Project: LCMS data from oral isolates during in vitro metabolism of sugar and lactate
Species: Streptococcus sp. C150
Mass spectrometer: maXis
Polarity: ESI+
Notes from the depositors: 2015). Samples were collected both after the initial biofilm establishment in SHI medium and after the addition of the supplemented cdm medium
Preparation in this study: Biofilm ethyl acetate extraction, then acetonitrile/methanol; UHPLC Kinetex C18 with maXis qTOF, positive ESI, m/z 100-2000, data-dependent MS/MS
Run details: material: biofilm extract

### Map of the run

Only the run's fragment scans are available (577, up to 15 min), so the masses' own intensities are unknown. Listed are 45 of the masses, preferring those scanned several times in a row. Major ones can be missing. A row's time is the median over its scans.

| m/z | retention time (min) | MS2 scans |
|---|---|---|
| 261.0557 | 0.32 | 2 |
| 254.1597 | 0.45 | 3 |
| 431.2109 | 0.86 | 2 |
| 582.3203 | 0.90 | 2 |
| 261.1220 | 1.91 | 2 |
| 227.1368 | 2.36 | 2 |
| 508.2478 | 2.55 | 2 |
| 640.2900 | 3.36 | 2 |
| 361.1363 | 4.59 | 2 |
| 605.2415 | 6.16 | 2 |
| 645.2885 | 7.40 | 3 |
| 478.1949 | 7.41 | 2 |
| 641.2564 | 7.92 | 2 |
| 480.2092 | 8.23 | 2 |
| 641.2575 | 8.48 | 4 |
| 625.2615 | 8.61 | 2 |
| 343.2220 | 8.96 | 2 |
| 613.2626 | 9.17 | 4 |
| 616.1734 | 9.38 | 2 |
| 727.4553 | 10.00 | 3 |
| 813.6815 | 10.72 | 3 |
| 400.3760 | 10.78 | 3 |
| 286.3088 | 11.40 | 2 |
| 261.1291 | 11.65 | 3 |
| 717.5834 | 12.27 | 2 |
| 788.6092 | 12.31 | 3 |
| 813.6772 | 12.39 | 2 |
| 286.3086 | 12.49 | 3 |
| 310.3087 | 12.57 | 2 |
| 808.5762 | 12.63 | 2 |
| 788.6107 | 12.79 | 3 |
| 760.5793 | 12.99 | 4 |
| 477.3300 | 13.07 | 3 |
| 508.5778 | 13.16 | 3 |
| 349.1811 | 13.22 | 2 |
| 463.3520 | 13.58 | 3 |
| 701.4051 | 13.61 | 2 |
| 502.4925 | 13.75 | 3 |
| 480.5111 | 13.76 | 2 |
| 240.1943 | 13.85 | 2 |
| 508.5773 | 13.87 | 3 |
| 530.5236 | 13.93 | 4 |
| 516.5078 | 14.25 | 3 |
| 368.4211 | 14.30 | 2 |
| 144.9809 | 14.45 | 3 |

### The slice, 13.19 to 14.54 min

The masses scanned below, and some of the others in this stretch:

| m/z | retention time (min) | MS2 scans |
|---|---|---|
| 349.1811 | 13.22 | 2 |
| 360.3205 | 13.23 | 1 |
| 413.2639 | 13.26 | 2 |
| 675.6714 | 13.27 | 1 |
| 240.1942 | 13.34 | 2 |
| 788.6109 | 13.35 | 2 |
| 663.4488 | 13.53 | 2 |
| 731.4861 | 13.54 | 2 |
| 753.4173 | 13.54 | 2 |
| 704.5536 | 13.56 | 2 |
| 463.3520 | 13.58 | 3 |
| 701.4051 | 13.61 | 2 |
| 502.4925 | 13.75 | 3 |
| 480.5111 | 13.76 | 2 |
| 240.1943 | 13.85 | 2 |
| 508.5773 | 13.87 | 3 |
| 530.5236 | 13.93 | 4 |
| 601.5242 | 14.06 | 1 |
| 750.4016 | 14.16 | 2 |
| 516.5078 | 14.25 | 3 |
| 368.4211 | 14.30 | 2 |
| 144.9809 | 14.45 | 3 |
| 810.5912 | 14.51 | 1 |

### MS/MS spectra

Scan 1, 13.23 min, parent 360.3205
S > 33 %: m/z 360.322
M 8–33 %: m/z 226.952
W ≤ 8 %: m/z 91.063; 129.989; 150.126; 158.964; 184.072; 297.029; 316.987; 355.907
Ion formula probably C22H43NNaO+. This ion alone may not settle the call.

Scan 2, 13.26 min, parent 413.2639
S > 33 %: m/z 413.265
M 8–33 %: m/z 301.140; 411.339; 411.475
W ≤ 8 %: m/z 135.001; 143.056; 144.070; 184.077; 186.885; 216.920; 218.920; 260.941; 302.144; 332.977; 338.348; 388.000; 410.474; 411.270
Ion formula probably C24H38NaO4+. A better scan would help confirm this.

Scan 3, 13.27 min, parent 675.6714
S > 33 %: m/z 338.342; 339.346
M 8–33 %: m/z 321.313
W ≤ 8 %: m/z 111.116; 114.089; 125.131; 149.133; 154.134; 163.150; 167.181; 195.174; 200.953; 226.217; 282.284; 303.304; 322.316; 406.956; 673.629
Composition C44H87N2O2+; not identified further. (p = 0.99).
Fragment ions: 338.342 C22H44NO+; 321.313 C22H41O+; 303.304 C22H39+; 226.217 C14H28NO+; 167.181 C12H23+; 149.133 C11H17+; 114.089 C6H12NO+; 111.116 C8H15+

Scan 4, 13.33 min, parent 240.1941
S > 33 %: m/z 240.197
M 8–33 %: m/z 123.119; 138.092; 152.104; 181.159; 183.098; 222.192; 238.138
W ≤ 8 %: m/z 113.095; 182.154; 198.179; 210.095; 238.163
Ion formula probably C14H26NO2+. A better scan would help confirm this.

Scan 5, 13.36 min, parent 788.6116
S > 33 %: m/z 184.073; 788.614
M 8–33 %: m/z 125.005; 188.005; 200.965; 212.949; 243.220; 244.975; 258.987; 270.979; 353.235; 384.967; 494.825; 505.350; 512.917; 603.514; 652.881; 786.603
Ion formula probably C44H87NO8P+. A better scan would help confirm this. (p = 0.76)

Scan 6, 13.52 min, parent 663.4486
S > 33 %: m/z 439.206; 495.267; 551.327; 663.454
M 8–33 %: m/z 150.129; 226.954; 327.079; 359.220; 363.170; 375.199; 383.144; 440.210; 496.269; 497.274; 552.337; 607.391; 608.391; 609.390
Level 3: C42H63O4P | [M+H]+ | Tris(2,4-di-tert-butylphenyl)phosphate or isomer | CC(C)(C)c1ccc(OP(=O)(Oc2ccc(C(C)(C)C)cc2C(C)(C)C)Oc2ccc(C(C)(C)C)cc2C(C)(C)C)c(C(C)(C)C)c1.
Fragment ions: 663.454 precursor; 607.391 C38H56O4P+; 551.327 C34H48O4P+; 495.267 C30H40O4P+; 439.206 C26H32O4P+; 383.144 C22H24O4P+

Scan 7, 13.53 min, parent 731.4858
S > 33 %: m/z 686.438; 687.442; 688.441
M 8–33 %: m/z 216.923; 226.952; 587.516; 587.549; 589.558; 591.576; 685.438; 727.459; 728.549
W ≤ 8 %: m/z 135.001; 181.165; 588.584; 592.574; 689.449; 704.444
Precursor loses C2H6O to 685.438.

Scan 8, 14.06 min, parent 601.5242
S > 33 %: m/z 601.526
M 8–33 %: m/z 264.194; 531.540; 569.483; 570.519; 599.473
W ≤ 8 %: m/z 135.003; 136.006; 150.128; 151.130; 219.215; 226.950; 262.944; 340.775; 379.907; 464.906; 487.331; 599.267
Fragments with one fitting formula: 150.128 C10H16N+.

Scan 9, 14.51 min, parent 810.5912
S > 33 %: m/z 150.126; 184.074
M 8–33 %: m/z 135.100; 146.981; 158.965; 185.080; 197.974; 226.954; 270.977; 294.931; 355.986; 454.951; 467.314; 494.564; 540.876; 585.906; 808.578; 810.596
Fragments with one fitting formula: 135.100 C6H15O3+.

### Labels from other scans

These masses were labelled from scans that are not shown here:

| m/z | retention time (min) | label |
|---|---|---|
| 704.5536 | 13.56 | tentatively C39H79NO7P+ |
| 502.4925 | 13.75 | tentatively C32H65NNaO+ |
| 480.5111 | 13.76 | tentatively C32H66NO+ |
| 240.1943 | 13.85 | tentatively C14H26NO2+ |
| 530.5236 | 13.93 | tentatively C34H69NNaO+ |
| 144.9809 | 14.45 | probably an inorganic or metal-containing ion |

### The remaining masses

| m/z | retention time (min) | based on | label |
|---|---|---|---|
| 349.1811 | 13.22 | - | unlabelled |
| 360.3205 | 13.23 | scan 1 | tentatively C22H43NNaO+ |
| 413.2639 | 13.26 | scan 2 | tentatively C24H38NaO4+ |
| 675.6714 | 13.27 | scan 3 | C44H87N2O2+ |
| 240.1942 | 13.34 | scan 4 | tentatively C14H26NO2+ |
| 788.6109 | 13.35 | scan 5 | tentatively C44H87NO8P+ |
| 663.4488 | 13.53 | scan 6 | tentatively Tris(2,4-di-tert-butylphenyl)phosphate or an isomer, C42H63O4P [M+H]+, usually a lab contaminant |
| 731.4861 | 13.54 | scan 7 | unlabelled |
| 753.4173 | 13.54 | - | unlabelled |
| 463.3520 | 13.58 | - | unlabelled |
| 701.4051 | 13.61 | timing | probably [M+K]+ of the molecule that gives 663.4488 (tentatively Tris(2,4-di-tert-butylphenyl)phosphate or an isomer), usually a lab contaminant |
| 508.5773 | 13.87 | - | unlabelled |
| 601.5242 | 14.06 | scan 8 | unlabelled |
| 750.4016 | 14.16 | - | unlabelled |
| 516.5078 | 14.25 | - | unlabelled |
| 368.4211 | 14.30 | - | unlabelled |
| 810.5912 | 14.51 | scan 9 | unlabelled |

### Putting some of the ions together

- At 13.53 min, 2 masses probably come from one molecule, tentatively Tris(2,4-di-tert-butylphenyl)phosphate or an isomer (C42H63O4P), usually a lab contaminant: 663.4488 [M+H]+ and 701.4051 [M+K]+.